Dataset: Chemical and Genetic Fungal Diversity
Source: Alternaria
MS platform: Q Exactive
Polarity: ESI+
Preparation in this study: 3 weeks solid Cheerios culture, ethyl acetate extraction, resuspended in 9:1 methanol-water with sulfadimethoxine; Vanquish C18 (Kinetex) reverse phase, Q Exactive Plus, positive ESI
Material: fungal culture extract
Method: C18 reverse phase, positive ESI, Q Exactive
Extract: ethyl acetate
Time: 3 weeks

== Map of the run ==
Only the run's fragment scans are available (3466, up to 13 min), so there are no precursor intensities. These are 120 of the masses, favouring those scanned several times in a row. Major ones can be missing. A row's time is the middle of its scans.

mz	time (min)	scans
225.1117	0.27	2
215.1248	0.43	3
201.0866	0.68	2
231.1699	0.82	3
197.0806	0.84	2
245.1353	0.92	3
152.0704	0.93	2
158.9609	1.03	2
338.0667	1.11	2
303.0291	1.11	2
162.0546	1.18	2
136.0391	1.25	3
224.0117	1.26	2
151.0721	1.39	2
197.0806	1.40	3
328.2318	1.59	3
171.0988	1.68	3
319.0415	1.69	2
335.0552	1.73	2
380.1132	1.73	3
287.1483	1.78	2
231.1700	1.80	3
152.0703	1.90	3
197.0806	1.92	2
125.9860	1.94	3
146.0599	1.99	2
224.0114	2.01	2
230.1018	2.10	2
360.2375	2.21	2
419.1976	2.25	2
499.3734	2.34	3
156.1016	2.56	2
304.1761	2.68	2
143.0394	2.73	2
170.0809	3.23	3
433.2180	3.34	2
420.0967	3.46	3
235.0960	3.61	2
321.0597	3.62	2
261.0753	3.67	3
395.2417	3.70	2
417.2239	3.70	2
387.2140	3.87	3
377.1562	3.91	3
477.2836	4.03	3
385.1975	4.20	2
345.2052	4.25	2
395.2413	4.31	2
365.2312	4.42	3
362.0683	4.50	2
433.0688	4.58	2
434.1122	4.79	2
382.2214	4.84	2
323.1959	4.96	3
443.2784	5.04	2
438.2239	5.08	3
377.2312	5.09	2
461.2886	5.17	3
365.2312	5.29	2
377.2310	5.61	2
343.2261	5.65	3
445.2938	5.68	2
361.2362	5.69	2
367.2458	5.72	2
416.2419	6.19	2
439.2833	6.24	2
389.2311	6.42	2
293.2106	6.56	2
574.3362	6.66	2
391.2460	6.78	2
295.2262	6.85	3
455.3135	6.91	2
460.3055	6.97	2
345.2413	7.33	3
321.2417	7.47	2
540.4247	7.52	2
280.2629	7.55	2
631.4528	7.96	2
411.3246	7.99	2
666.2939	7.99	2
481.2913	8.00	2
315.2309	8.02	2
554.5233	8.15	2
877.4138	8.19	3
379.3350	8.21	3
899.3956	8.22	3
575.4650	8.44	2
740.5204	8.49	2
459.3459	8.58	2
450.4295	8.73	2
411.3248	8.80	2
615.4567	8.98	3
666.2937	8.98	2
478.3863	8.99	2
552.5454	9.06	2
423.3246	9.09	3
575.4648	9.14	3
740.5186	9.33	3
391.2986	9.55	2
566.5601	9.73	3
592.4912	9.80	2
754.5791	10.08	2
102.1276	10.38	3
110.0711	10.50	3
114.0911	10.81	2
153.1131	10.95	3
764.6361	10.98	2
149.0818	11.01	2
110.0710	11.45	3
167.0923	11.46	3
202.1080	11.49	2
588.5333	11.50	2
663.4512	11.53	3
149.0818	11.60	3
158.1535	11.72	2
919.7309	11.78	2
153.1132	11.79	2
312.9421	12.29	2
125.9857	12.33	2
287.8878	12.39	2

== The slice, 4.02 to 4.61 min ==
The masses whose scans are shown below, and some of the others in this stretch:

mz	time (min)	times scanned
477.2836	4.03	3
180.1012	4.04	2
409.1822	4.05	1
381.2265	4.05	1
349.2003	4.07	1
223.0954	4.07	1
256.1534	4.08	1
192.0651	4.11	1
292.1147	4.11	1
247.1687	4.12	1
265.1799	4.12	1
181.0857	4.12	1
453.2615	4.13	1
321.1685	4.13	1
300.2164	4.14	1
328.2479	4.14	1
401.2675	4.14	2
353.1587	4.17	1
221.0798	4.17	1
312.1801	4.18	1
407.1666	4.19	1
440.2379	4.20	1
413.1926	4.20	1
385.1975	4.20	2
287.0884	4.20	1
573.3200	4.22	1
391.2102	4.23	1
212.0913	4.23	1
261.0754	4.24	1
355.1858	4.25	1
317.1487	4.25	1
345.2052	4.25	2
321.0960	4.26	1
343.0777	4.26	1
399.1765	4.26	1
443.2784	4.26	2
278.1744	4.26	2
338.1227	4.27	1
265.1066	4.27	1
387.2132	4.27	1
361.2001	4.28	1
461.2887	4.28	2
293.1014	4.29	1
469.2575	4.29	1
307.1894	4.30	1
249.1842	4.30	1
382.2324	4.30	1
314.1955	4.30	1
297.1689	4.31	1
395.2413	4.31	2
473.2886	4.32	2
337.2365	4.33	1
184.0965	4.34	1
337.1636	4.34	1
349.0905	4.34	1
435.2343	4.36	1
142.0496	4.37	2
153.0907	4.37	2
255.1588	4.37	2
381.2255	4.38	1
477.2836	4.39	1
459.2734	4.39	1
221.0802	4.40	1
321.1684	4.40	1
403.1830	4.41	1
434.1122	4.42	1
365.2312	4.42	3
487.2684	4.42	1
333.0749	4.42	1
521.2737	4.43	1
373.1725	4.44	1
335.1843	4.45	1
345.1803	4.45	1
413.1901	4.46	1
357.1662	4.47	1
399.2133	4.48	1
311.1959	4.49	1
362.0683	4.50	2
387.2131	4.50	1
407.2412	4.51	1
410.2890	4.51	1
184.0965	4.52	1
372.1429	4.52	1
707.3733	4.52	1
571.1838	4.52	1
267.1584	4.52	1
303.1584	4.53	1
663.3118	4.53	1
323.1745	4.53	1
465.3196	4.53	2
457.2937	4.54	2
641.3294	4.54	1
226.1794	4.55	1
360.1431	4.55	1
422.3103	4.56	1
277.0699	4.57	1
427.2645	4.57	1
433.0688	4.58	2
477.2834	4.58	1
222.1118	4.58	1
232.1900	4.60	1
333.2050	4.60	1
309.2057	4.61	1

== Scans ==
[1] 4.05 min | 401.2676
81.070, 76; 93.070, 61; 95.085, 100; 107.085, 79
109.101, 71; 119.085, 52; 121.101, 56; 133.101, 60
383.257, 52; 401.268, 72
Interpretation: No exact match. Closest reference: terpestacin, CC1=CCC2(C)C(=O)C(=O)C(=C(C)CO)C2CCC(C)C(O)CCC(C)=CCC1 ([M+H]+ 403.2843), shifted by -2.0157 (-H2). So [M+H]+ of C25H36O4. Suggests two fewer hydrogens (one more ring or double bond). The formula is firmer than the structure.
Assigned peaks:
- 401.268 C25H37O4+ (precursor)
- 383.257 C25H35O3+ (H2O lost)
- 133.101 C10H13+
- 119.085 C9H11+
- 109.101 C8H13+
- 107.085 C8H11+
- 95.085 C7H11+
- 93.070 C7H9+
- 81.070 C6H9+

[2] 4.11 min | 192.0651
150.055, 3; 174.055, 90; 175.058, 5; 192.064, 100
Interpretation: The ion is C10H10NO3+.
Assigned peaks:
- 192.064 C10H10NO3+ (precursor)
- 174.055 C10H8NO2+ (H2O lost)

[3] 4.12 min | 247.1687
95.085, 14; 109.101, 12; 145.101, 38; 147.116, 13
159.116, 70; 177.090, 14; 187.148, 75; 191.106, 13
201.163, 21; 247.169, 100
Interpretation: The ion is C16H23O2+.
Assigned peaks:
- 247.169 C16H23O2+ (precursor)
- 201.163 C15H21+ (CH2O2 lost)
- 191.106 C12H15O2+ (C4H8 lost)
- 187.148 C14H19+ (C2H4O2 lost)
- 177.090 C11H13O2+ (C5H10 lost)
- 159.116 C12H15+ (C4H8O2 lost)
- 147.116 C11H15+
- 145.101 C11H13+
- 109.101 C8H13+
- 95.085 C7H11+

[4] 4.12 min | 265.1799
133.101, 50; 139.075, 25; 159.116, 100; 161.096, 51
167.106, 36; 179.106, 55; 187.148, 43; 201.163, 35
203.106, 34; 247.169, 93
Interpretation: The ion is C16H25O3+.
Assigned peaks:
- 247.169 C16H23O2+ (H2O lost)
- 203.106 C13H15O2+
- 201.163 C15H21+ (CH2O2 + H2O lost)
- 187.148 C14H19+ (C2H6O3 lost)
- 179.106 C11H15O2+ (C5H10O lost)
- 167.106 C10H15O2+ (C6H10O lost)
- 161.096 C11H13O+
- 159.116 C12H15+
- 139.075 C8H11O2+
- 133.101 C10H13+

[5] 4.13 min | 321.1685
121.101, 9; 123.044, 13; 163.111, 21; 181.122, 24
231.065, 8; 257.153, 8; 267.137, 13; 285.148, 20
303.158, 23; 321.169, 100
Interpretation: Likely formula C18H24O5 ([M+H]+, ion C18H25O5+).
Structure candidates for C18H24O5 [M+H]+, most likely first:
- CC12CCC3C(CCC4(O)C(O)C(=O)C=CC34O)C1CCC2=O, p=4%
- Tricycloalternarene L, CC(CCC(=O)O)C1=CCC2(C)OC3=C(CC12)C(=O)CCC3O, p=3%
- Tricycloalternarene a, CC(CCC(=O)O)C1=CCC2(C)OC3=C(CC12)C(=O)C(O)CC3, p=3%
- something else, p=90%
Assigned peaks:
- 321.169 C18H25O5+ (precursor)
- 303.158 C18H23O4+ (H2O lost)
- 285.148 C18H21O3+ (2 H2O lost)
- 267.137 C18H19O2+ (3 H2O lost)
- 257.153 C17H21O2+ (CH2O2 + H2O lost)
- 181.122 C11H17O2+
- 163.111 C11H15O+
- 123.044 C7H7O2+

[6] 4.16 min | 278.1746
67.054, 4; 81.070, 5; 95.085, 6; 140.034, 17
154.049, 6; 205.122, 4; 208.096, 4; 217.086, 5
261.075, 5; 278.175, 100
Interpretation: Likely formula C16H23NO3 ([M+H]+, ion C16H24NO3+).
Structure candidates for C16H23NO3 [M+H]+, most likely first:
- Cordypyridone B, C=CC1(C)CC(C)CC(C)C1c1c(O)ccn(O)c1=O, p=17%
- CC1CC(C)C2c3c(ccn(O)c3=O)OC(C)C2(C)C1, p=8%
- Asperpyridone A, COn1ccc2c(c1=O)C1C(C)CC(C)CC1C(C)O2, p=4%
- Hypocrellutin A, CC1CC(C)C2c3c(ccn(O)c3=O)OC(C)(C1)C2C, p=4%
- Methyl pyridoxatin, C=CC1CC(C)CC(C)C1c1c(O)ccn(OC)c1=O, p=3%
- something else, p=64%
Assigned peaks:
- 278.175 C16H24NO3+ (precursor)
- 208.096 C11H14NO3+ (C5H10 lost)
- 205.122 C13H17O2+ (C3H7NO lost)
- 154.049 C7H8NO3+
- 140.034 C6H6NO3+
- 95.085 C7H11+
- 81.070 C6H9+
- 67.054 C5H7+

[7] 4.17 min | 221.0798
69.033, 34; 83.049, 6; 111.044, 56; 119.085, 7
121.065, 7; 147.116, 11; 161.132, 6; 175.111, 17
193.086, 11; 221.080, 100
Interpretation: The ion is C12H13O4+.
Assigned peaks:
- 221.080 C12H13O4+ (precursor)
- 193.086 C11H13O3+ (CO lost)
- 121.065 C8H9O+
- 119.085 C9H11+
- 111.044 C6H7O2+
- 83.049 C5H7O+
- 69.033 C4H5O+

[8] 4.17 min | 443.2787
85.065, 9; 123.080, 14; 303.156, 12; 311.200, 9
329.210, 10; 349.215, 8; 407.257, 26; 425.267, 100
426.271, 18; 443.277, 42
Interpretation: The ion is C27H39O5+.
Assigned peaks:
- 443.277 C27H39O5+ (precursor)
- 425.267 C27H37O4+ (H2O lost)
- 407.257 C27H35O3+ (2 H2O lost)
- 349.215 C24H29O2+
- 329.210 C21H29O3+
- 311.200 C21H27O2+
- 123.080 C8H11O+
- 85.065 C5H9O+

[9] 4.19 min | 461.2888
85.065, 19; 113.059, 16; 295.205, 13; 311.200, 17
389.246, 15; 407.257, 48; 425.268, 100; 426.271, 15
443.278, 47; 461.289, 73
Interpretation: The ion is C27H41O6+. Class: Steroids and steroid derivatives.
Assigned peaks:
- 461.289 C27H41O6+ (precursor)
- 443.278 C27H39O5+ (H2O lost)
- 425.268 C27H37O4+ (2 H2O lost)
- 407.257 C27H35O3+ (3 H2O lost)
- 389.246 C27H33O2+
- 311.200 C21H27O2+
- 295.205 C21H27O+
- 113.059 C6H9O2+
- 85.065 C5H9O+

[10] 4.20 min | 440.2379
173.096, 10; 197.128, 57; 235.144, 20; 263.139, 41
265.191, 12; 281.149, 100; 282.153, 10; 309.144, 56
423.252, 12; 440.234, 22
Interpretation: Ion C21H34N3O7+; neutral C21H33N3O7, RDBE 7; structure open.
Assigned peaks:
- 440.234 C21H34N3O7+ (precursor)
- 309.144 C15H21N2O5+
- 281.149 C14H21N2O4+
- 265.191 C15H25N2O2+
- 263.139 C14H19N2O3+
- 235.144 C13H19N2O2+
- 197.128 C10H17N2O2+
- 173.096 C12H13O+

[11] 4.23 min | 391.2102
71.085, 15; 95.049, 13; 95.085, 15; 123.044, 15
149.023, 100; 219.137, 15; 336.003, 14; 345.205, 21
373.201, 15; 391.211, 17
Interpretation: The ion is C22H31O6+.
Assigned peaks:
- 391.211 C22H31O6+ (precursor)
- 373.201 C22H29O5+ (H2O lost)
- 345.205 C21H29O4+ (CH2O2 lost)
- 219.137 C14H19O2+
- 149.023 C8H5O3+
- 123.044 C7H7O2+
- 95.085 C7H11+
- 95.049 C6H7O+
- 71.085 C5H11+

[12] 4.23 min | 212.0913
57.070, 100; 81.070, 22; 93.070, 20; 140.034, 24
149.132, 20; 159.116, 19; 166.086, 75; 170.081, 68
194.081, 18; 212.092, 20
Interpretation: Likely formula C10H13NO4 ([M+H]+, ion C10H14NO4+).
Assigned peaks:
- 212.092 C10H14NO4+ (precursor)
- 194.081 C10H12NO3+ (H2O lost)
- 170.081 C8H12NO3+ (C2H2O lost)
- 166.086 C9H12NO2+ (CH2O2 lost)
- 140.034 C6H6NO3+ (C4H8O lost)
- 93.070 C7H9+
- 81.070 C6H9+
- 57.070 C4H9+

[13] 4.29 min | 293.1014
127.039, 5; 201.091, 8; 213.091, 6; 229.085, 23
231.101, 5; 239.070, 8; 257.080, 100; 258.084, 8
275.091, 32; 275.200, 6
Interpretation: C15H16O6, [M+H]+: Altenuene or an isomer (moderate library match). O=C1OC2(C)CC(O)C(O)C=C2c2cc(OC)cc(O)c21. Compound class: Benzopyrans.
Assigned peaks:
- 275.091 C15H15O5+ (H2O lost)
- 257.080 C15H13O4+ (2 H2O lost)
- 239.070 C15H11O3+ (3 H2O lost)
- 231.101 C14H15O3+ (CH2O3 lost)
- 229.085 C14H13O3+ (CH2O2 + H2O lost)
- 213.091 C14H13O2+ (CH4O4 lost)
- 201.091 C13H13O2+ (C2H4O4 lost)

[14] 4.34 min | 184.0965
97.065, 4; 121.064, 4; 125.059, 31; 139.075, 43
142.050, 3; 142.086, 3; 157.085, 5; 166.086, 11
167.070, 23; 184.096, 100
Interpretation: Likely formula C9H13NO3 ([M+H]+, ion C9H14NO3+).
Structure candidates for C9H13NO3 [M+H]+, most likely first:
- 3-Aipta, CC(=O)C1=C(O)C(C(C)C)NC1=O, p=15%
- something else, p=85%
Assigned peaks:
- 184.096 C9H14NO3+ (precursor)
- 167.070 C9H11O3+ (NH3 lost)
- 166.086 C9H12NO2+ (H2O lost)
- 157.085 C8H13O3+ (HCN lost)
- 142.086 C7H12NO2+ (C2H2O lost)
- 142.050 C6H8NO3+ (C3H6 lost)
- 139.075 C8H11O2+ (CH3NO lost)
- 125.059 C7H9O2+ (C2H5NO lost)
- 121.064 C8H9O+ (CH5NO2 lost)
- 97.065 C6H9O+ (C3H5NO2 lost)

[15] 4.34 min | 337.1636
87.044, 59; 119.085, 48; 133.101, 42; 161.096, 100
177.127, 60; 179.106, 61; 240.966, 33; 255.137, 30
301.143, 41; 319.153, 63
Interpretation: Likely formula C18H24O6 ([M+H]+, ion C18H25O6+).
Structure candidates for C18H24O6 [M+H]+, most likely first:
- Dihydrotetrodecamycin, CC1OC(=O)C2=C1OC1C(O)C3(O)CCCCC3C(C)(C2=O)C1C, p=5%
- CC(CCC(=O)O)C1=CCC2(C)OC3=C(CC12)C(=O)C(O)CC3O (in silico), p=3%
- something else, p=92%
Assigned peaks:
- 319.153 C18H23O5+ (H2O lost)
- 301.143 C18H21O4+ (2 H2O lost)
- 255.137 C17H19O2+
- 179.106 C11H15O2+
- 177.127 C12H17O+
- 161.096 C11H13O+
- 133.101 C10H13+
- 119.085 C9H11+
- 87.044 C4H7O2+

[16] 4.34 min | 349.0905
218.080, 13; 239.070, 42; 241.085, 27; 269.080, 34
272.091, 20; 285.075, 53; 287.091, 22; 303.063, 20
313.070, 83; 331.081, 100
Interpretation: Likely formula C17H16O8 ([M+H]+, ion C17H17O8+).
Assigned peaks:
- 331.081 C17H15O7+ (H2O lost)
- 313.070 C17H13O6+ (2 H2O lost)
- 287.091 C16H15O5+ (CH2O3 lost)
- 285.075 C16H13O5+ (CH2O2 + H2O lost)
- 269.080 C16H13O4+ (CH4O4 lost)
- 241.085 C15H13O3+
- 239.070 C15H11O3+

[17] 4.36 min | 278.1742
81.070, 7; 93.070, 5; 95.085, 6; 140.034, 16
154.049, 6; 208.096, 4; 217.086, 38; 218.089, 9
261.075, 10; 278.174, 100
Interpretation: Likely formula C16H23NO3 ([M+H]+, ion C16H24NO3+).

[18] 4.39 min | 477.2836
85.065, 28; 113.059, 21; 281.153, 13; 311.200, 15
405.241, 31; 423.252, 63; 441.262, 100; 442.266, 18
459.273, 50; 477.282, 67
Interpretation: The ion is C27H41O7+.
Assigned peaks:
- 477.282 C27H41O7+ (precursor)
- 459.273 C27H39O6+ (H2O lost)
- 441.262 C27H37O5+ (2 H2O lost)
- 423.252 C27H35O4+ (3 H2O lost)
- 405.241 C27H33O3+
- 311.200 C21H27O2+
- 113.059 C6H9O2+
- 85.065 C5H9O+

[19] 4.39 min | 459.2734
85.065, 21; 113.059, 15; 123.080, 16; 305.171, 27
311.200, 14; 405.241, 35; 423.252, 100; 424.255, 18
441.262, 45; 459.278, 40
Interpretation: The ion is C27H39O6+. Class: Steroids and steroid derivatives.
Assigned peaks:
- 459.278 C27H39O6+ (precursor)
- 441.262 C27H37O5+ (H2O lost)
- 423.252 C27H35O4+ (2 H2O lost)
- 405.241 C27H33O3+ (3 H2O lost)
- 311.200 C21H27O2+
- 123.080 C8H11O+
- 113.059 C6H9O2+
- 85.065 C5H9O+

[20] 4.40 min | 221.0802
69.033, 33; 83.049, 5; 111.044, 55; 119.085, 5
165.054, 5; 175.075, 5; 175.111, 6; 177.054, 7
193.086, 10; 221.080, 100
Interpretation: The ion is C12H13O4+.
Assigned peaks:
- 221.080 C12H13O4+ (precursor)
- 193.086 C11H13O3+ (CO lost)
- 177.054 C10H9O3+ (C2H4O lost)
- 175.075 C11H11O2+ (CH2O2 lost)
- 165.054 C9H9O3+ (C3H4O lost)
- 119.085 C9H11+
- 111.044 C6H7O2+
- 83.049 C5H7O+
- 69.033 C4H5O+

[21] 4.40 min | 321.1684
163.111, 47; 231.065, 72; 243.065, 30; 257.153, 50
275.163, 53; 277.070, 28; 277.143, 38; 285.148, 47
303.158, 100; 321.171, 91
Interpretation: Likely formula C18H24O5 ([M+H]+, ion C18H25O5+).
Assigned peaks:
- 321.171 C18H25O5+ (precursor)
- 303.158 C18H23O4+ (H2O lost)
- 285.148 C18H21O3+ (2 H2O lost)
- 277.143 C16H21O4+ (C2H4O lost)
- 275.163 C17H23O3+ (CH2O2 lost)
- 257.153 C17H21O2+ (CH2O2 + H2O lost)
- 163.111 C11H15O+

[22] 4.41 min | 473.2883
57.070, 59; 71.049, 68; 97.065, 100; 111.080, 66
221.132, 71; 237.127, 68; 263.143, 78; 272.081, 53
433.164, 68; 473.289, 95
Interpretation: Tentative composition C28H41O6+.
Assigned peaks:
- 473.289 C28H41O6+ (precursor)
- 237.127 C17H17O+
- 221.132 C17H17+
- 111.080 C7H11O+
- 97.065 C6H9O+
- 71.049 C4H7O+
- 57.070 C4H9+

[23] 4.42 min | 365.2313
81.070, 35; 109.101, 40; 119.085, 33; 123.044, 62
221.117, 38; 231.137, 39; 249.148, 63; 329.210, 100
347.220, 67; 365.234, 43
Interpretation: The ion is C21H33O5+.
Assigned peaks:
- 365.234 C21H33O5+ (precursor)
- 347.220 C21H31O4+ (H2O lost)
- 329.210 C21H29O3+ (2 H2O lost)
- 249.148 C15H21O3+
- 231.137 C15H19O2+
- 221.117 C13H17O3+
- 123.044 C7H7O2+
- 119.085 C9H11+
- 109.101 C8H13+
- 81.070 C6H9+

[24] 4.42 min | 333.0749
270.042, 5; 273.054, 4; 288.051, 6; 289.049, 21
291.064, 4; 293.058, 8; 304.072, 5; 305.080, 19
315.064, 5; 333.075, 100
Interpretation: The ion is C20H13O5+.
Structure candidates for C20H12O5 [M+H]+, most likely first:
- O=C1CCC(O)=c2c1c(O)cc1c3ccc(O)c4c3-c(ccc4=O)c21, p=22%
- 1,4,9-trihydroxy-1,2-dihydroperylene-3,10-dione, O=c1ccc2c3c(c4ccc(O)c5c(=O)ccc2c45)C(O)CC(O)=c13, p=20%
- Halenaquinone, CC12CCC(=O)c3coc(c31)C(=O)c1cc3c(cc12)C(=O)C=CC3=O, p=7%
- something else, p=51%
Assigned peaks:
- 333.075 C20H13O5+ (precursor)
- 315.064 C20H11O4+ (H2O lost)
- 305.080 C19H13O4+ (CO lost)
- 304.072 C19H12O4+•
- 291.064 C18H11O4+ (C2H2O lost)

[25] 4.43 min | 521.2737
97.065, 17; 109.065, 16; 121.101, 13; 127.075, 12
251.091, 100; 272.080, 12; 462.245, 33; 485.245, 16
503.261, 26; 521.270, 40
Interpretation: The ion is C28H41O9+.
Assigned peaks:
- 521.270 C28H41O9+ (precursor)
- 251.091 C13H15O5+
- 127.075 C7H11O2+
- 109.065 C7H9O+
- 97.065 C6H9O+

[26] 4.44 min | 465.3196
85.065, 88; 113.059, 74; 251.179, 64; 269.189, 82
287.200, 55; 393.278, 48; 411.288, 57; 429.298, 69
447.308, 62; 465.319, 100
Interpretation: The ion is C27H45O6+.
Assigned peaks:
- 465.319 C27H45O6+ (precursor)
- 447.308 C27H43O5+ (H2O lost)
- 429.298 C27H41O4+ (2 H2O lost)
- 411.288 C27H39O3+ (3 H2O lost)
- 393.278 C27H37O2+
- 287.200 C19H27O2+
- 251.179 C19H23+
- 113.059 C6H9O2+
- 85.065 C5H9O+

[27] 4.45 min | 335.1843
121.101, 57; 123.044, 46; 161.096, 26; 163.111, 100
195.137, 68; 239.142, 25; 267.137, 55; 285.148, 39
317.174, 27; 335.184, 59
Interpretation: The ion is C19H27O5+.
Assigned peaks:
- 335.184 C19H27O5+ (precursor)
- 317.174 C19H25O4+ (H2O lost)
- 285.148 C18H21O3+
- 267.137 C18H19O2+
- 239.142 C17H19O+
- 195.137 C12H19O2+
- 163.111 C11H15O+
- 161.096 C11H13O+
- 123.044 C7H7O2+

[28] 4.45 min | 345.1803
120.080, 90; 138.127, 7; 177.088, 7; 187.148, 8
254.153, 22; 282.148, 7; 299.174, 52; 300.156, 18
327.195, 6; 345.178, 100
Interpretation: The ion is C19H25N2O4+. Class: Carboxylic acids and derivatives.
Assigned peaks:
- 345.178 C19H25N2O4+ (precursor)
- 299.174 C18H23N2O2+ (CH2O2 lost)
- 282.148 C18H20NO2+ (CH5NO2 lost)
- 254.153 C17H20NO+ (C2H5NO3 lost)
- 187.148 C14H19+
- 138.127 C9H16N+
- 120.080 C8H10N+

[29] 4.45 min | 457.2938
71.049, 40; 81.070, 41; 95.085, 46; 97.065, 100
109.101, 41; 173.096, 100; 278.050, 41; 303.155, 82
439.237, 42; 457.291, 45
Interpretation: The ion is C28H41O5+. Class: Steroids and steroid derivatives.
Structure candidates for C28H40O5 [M+H]+, most likely first:
- CC(C=CC(C)C(C)(O)CO)C1CC(O)C2=C3C=CC4=CC(=O)CCC4(C)C3CC(O)C21C, p=13%
- something else, p=87%
Assigned peaks:
- 457.291 C28H41O5+ (precursor)
- 173.096 C12H13O+
- 109.101 C8H13+
- 97.065 C6H9O+
- 95.085 C7H11+
- 81.070 C6H9+
- 71.049 C4H7O+

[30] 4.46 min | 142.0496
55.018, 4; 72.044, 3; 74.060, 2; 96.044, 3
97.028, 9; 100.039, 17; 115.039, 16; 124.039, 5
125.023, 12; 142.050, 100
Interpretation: The ion is C6H8NO3+.
Assigned peaks:
- 142.050 C6H8NO3+ (precursor)
- 125.023 C6H5O3+ (NH3 lost)
- 124.039 C6H6NO2+ (H2O lost)
- 115.039 C5H7O3+ (HCN lost)
- 100.039 C4H6NO2+ (C2H2O lost)
- 97.028 C5H5O2+ (CH3NO lost)
- 96.044 C5H6NO+ (CH2O2 lost)
- 72.044 C3H6NO+ (C3H2O2 lost)
- 55.018 C3H3O+ (C3H5NO2 lost)

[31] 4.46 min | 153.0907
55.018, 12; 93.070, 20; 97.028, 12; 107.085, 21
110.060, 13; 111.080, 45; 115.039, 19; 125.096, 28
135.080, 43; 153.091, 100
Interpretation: The ion is C9H13O2+.
Assigned peaks:
- 153.091 C9H13O2+ (precursor)
- 135.080 C9H11O+ (H2O lost)
- 125.096 C8H13O+ (CO lost)
- 111.080 C7H11O+ (C2H2O lost)
- 107.085 C8H11+ (CH2O2 lost)
- 97.028 C5H5O2+ (C4H8 lost)
- 93.070 C7H9+ (C2H4O2 lost)
- 55.018 C3H3O+ (C6H10O lost)

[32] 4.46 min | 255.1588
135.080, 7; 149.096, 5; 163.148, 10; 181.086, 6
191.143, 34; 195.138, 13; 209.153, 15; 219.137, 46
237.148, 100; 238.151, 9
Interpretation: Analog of Loliolide (CC1(C)CC(O)CC2(C)OC(=O)C=C12); mass difference +58.0419, +C3H6O. Formula C14H22O4, [M+H]+. The link is tentative.
Assigned peaks:
- 237.148 C14H21O3+ (H2O lost)
- 219.137 C14H19O2+ (2 H2O lost)
- 209.153 C13H21O2+ (CH2O2 lost)
- 195.138 C12H19O2+ (C2H4O2 lost)
- 191.143 C13H19O+ (CH2O2 + H2O lost)
- 181.086 C10H13O3+ (C4H10O lost)
- 149.096 C10H13O+
- 135.080 C9H11O+

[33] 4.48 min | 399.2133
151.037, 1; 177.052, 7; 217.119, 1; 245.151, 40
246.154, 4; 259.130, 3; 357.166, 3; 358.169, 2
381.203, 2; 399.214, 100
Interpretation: Likely formula C22H32O5 ([M+Na]+, ion C22H32NaO5+).
Assigned peaks:
- 399.214 C22H32NaO5+ (precursor)
- 381.203 C22H30NaO4+ (H2O lost)
- 357.166 C19H26NaO5+ (C3H6 lost)
- 259.130 C14H20NaO3+
- 245.151 C14H22NaO2+
- 177.052 C8H10NaO3+

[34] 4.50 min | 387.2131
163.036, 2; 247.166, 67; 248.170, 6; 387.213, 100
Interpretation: Likely formula C21H32O5 ([M+Na]+, ion C21H32NaO5+).
Structure candidates for C21H32O5 [M+Na]+, most likely first:
- Talarolutin B, CC1CC(=O)C2=C(O1)OC1(C)CCC3C(C)(C)C(O)CC(O)C3(C)C1C2, p=22%
- Tricycloalternarene 6a, CC(CCC(O)C(C)(C)O)C1=CCC2(C)OC3=C(CC12)C(=O)CCC3O, p=11%
- Tricycloalternarene E, CC(CO)CCCC(C)C1=CCC2(C)OC3=C(CC12O)C(=O)C(O)CC3, p=11%
- Tricycloalternarene 6b, CC(CCC(O)C(C)(C)O)C1=CCC2(C)OC3=C(CC12)C(=O)C(O)CC3, p=8%
- something else, p=48%
Assigned peaks:
- 387.213 C21H32NaO5+ (precursor)
- 247.166 C14H24NaO2+

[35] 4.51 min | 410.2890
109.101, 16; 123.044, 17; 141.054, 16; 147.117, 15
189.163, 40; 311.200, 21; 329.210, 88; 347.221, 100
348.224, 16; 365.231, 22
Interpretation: Likely formula C23H36O5 ([M+NH4]+, ion C23H40NO5+). Class: Prenol lipids.
Assigned peaks:
- 365.231 C21H33O5+ (C2H7N lost)
- 347.221 C21H31O4+
- 329.210 C21H29O3+
- 311.200 C21H27O2+
- 189.163 C14H21+
- 147.117 C11H15+
- 141.054 C7H9O3+
- 123.044 C7H7O2+
- 109.101 C8H13+

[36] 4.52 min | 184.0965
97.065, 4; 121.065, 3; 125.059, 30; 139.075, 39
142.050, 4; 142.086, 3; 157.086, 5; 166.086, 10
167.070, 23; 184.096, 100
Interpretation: The ion is C9H14NO3+.
Assigned peaks:
- 184.096 C9H14NO3+ (precursor)
- 167.070 C9H11O3+ (NH3 lost)
- 166.086 C9H12NO2+ (H2O lost)
- 157.086 C8H13O3+ (HCN lost)
- 142.086 C7H12NO2+ (C2H2O lost)
- 142.050 C6H8NO3+ (C3H6 lost)
- 139.075 C8H11O2+ (CH3NO lost)
- 125.059 C7H9O2+ (C2H5NO lost)
- 121.065 C8H9O+ (CH5NO2 lost)
- 97.065 C6H9O+ (C3H5NO2 lost)

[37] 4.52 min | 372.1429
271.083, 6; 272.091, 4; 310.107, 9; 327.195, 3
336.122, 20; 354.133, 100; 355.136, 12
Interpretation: Likely formula C20H21NO6 ([M+H]+, ion C20H22NO6+).
Assigned peaks:
- 354.133 C20H20NO5+ (H2O lost)
- 336.122 C20H18NO4+ (2 H2O lost)
- 310.107 C18H16NO4+ (C2H6O2 lost)
- 272.091 C15H14NO4+

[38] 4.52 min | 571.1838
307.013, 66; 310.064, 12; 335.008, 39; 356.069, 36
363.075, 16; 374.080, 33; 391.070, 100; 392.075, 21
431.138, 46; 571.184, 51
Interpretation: Precursor ion composition C28H24FN8O5+; no structure assigned.
Assigned peaks:
- 571.184 C28H24FN8O5+ (precursor)
- 431.138 C21H16FN8O2+

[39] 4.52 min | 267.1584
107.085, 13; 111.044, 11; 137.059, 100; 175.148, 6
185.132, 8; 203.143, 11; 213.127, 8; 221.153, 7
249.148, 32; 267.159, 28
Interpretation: The ion is C15H23O4+.
Assigned peaks:
- 267.159 C15H23O4+ (precursor)
- 249.148 C15H21O3+ (H2O lost)
- 221.153 C14H21O2+ (CH2O2 lost)
- 213.127 C15H17O+ (3 H2O lost)
- 203.143 C14H19O+ (CH2O2 + H2O lost)
- 185.132 C14H17+
- 175.148 C13H19+ (C2H4O4 lost)
- 137.059 C8H9O2+
- 111.044 C6H7O2+
- 107.085 C8H11+

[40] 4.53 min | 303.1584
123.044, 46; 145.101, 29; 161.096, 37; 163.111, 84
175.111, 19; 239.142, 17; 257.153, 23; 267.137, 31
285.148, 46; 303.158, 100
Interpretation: The ion is C18H23O4+.
Assigned peaks:
- 303.158 C18H23O4+ (precursor)
- 285.148 C18H21O3+ (H2O lost)
- 267.137 C18H19O2+ (2 H2O lost)
- 257.153 C17H21O2+ (CH2O2 lost)
- 239.142 C17H19O+ (CH2O2 + H2O lost)
- 175.111 C12H15O+
- 163.111 C11H15O+
- 161.096 C11H13O+
- 145.101 C11H13+
- 123.044 C7H7O2+

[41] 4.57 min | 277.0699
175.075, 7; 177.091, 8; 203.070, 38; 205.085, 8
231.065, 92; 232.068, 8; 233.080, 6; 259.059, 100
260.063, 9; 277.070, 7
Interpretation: Likely formula C14H12O6 ([M+H]+, ion C14H13O6+).
Assigned peaks:
- 277.070 C14H13O6+ (precursor)
- 259.059 C14H11O5+ (H2O lost)
- 233.080 C13H13O4+ (CO2 lost)
- 231.065 C13H11O4+ (CH2O2 lost)
- 205.085 C12H13O3+ (C2O3 lost)
- 203.070 C12H11O3+ (C2H2O3 lost)
- 177.091 C11H13O2+ (C3O4 lost)
- 175.075 C11H11O2+

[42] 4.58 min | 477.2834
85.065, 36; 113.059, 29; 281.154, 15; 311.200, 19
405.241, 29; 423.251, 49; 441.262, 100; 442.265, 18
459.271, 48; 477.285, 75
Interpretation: The ion is C27H41O7+.
Assigned peaks:
- 477.285 C27H41O7+ (precursor)
- 441.262 C27H37O5+ (2 H2O lost)
- 423.251 C27H35O4+ (3 H2O lost)
- 405.241 C27H33O3+
- 311.200 C21H27O2+
- 113.059 C6H9O2+
- 85.065 C5H9O+

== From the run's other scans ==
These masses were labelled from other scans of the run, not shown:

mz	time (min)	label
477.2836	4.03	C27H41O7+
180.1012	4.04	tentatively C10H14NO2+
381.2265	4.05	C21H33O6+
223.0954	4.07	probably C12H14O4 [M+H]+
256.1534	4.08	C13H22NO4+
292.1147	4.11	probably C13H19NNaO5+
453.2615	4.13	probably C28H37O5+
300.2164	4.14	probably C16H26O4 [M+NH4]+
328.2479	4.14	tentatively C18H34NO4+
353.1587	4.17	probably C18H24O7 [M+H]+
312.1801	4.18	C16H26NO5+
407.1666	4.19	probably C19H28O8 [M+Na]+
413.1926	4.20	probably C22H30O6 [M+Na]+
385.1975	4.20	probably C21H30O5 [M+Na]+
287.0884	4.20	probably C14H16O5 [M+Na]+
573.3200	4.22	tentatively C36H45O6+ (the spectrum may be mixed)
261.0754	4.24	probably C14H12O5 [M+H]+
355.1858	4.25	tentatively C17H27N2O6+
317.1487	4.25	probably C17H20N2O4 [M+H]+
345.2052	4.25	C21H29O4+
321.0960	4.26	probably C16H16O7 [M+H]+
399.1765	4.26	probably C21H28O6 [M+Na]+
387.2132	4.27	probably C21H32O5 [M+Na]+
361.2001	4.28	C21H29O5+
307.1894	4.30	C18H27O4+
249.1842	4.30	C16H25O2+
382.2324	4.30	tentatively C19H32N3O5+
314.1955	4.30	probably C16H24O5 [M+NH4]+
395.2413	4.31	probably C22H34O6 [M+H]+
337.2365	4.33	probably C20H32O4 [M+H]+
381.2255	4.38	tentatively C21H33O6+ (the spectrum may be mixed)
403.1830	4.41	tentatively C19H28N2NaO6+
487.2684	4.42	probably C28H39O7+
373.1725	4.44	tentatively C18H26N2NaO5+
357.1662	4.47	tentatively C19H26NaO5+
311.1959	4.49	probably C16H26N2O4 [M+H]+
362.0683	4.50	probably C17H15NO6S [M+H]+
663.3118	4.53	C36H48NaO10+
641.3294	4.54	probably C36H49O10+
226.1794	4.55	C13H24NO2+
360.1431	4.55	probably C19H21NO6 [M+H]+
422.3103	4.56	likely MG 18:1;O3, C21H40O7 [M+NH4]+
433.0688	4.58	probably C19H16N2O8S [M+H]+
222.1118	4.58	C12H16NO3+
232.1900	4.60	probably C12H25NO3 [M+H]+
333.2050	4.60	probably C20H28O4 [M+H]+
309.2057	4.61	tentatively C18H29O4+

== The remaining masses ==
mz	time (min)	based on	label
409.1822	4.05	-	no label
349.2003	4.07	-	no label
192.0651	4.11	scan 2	C10H10NO3+
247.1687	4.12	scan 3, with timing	probably [M+H-2H2O]+ of the molecule that gives 300.2164 (C16H26O4)
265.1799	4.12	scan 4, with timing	probably [M+H-H2O]+ of the molecule that gives 300.2164 (C16H26O4)
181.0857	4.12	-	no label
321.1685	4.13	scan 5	probably C18H24O5 [M+H]+
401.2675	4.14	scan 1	probably C25H36O4 [M+H]+
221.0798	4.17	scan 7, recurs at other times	C12H13O4+ (perhaps background, or a peak's tail)
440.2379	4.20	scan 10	C21H34N3O7+
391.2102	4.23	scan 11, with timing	probably [M+H]+ of the molecule that gives 413.1926 (C22H30O6)
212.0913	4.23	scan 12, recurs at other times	probably C10H13NO4 [M+H]+ (perhaps background, or a peak's tail)
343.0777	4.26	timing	probably [M+Na]+ of the molecule that gives 321.0960 (C16H16O7)
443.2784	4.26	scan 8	C27H39O5+
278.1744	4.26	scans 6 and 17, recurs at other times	probably C16H23NO3 [M+H]+ (perhaps background, or a peak's tail)
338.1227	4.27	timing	probably [M+NH4]+ of the molecule that gives 321.0960 (C16H16O7)
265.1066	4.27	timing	probably [M+H]+ of the molecule that gives 287.0884 (C14H16O5)
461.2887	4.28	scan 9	C27H41O6+
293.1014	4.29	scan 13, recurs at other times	tentatively Altenuene or an isomer, C15H16O6 [M+H]+ (perhaps background, or a peak's tail)
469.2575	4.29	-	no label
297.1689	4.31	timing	probably [M+H]+ of the molecule that gives 314.1955 (C16H24O5)
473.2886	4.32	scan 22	tentatively C28H41O6+
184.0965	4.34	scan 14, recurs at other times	probably C9H13NO3 [M+H]+ (perhaps background, or a peak's tail)
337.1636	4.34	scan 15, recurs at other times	probably C18H24O6 [M+H]+ (perhaps background, or a peak's tail)
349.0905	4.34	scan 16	probably C17H16O8 [M+H]+
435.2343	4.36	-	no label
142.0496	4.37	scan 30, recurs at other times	C6H8NO3+ (perhaps background, or a peak's tail)
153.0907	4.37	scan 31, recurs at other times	C9H13O2+ (perhaps background, or a peak's tail)
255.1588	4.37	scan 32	probably C14H22O4 [M+H]+
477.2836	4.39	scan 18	C27H41O7+
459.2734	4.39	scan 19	C27H39O6+
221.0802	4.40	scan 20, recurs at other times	C12H13O4+ (perhaps background, or a peak's tail)
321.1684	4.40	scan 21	probably C18H24O5 [M+H]+
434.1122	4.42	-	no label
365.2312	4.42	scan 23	C21H33O5+
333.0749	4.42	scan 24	C20H13O5+
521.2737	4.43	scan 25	C28H41O9+
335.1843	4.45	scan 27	C19H27O5+
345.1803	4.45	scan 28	C19H25N2O4+
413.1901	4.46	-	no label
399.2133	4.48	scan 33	probably C22H32O5 [M+Na]+
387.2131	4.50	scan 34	probably C21H32O5 [M+Na]+
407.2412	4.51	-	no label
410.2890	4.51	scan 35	probably C23H36O5 [M+NH4]+
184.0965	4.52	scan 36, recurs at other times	C9H14NO3+ (perhaps background, or a peak's tail)
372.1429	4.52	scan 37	probably C20H21NO6 [M+H]+
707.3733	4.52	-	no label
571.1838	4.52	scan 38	C28H24FN8O5+
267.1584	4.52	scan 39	C15H23O4+
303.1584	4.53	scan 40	C18H23O4+
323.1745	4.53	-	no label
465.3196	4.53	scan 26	C27H45O6+
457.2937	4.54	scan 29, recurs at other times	C28H41O5+ (perhaps background, or a peak's tail)
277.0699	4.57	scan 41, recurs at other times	probably C14H12O6 [M+H]+ (perhaps background, or a peak's tail)
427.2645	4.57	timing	probably [M+Na]+ of the molecule that gives 422.3103 (likely MG 18:1;O3)
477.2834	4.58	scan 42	C27H41O7+

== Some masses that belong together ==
- At 4.14 min, 3 masses probably come from one molecule, C16H26O4: 300.2164 [M+NH4]+, 265.1799 [M+H-H2O]+ and 247.1687 [M+H-2H2O]+.
- At 4.20 min, 2 masses probably come from one molecule, C22H30O6: 413.1926 [M+Na]+ and 391.2102 [M+H]+.
- At 4.20 min, 2 masses probably come from one molecule, C14H16O5: 287.0884 [M+Na]+ and 265.1066 [M+H]+.
- At 4.26 min, 3 masses probably come from one molecule, C16H16O7: 321.0960 [M+H]+, 343.0777 [M+Na]+ and 338.1227 [M+NH4]+.
- At 4.30 min, 2 masses probably come from one molecule, C16H24O5: 314.1955 [M+NH4]+ and 297.1689 [M+H]+.
- At 4.56 min, 2 masses probably come from one molecule, likely MG 18:1;O3 (C21H40O7): 422.3103 [M+NH4]+ and 427.2645 [M+Na]+.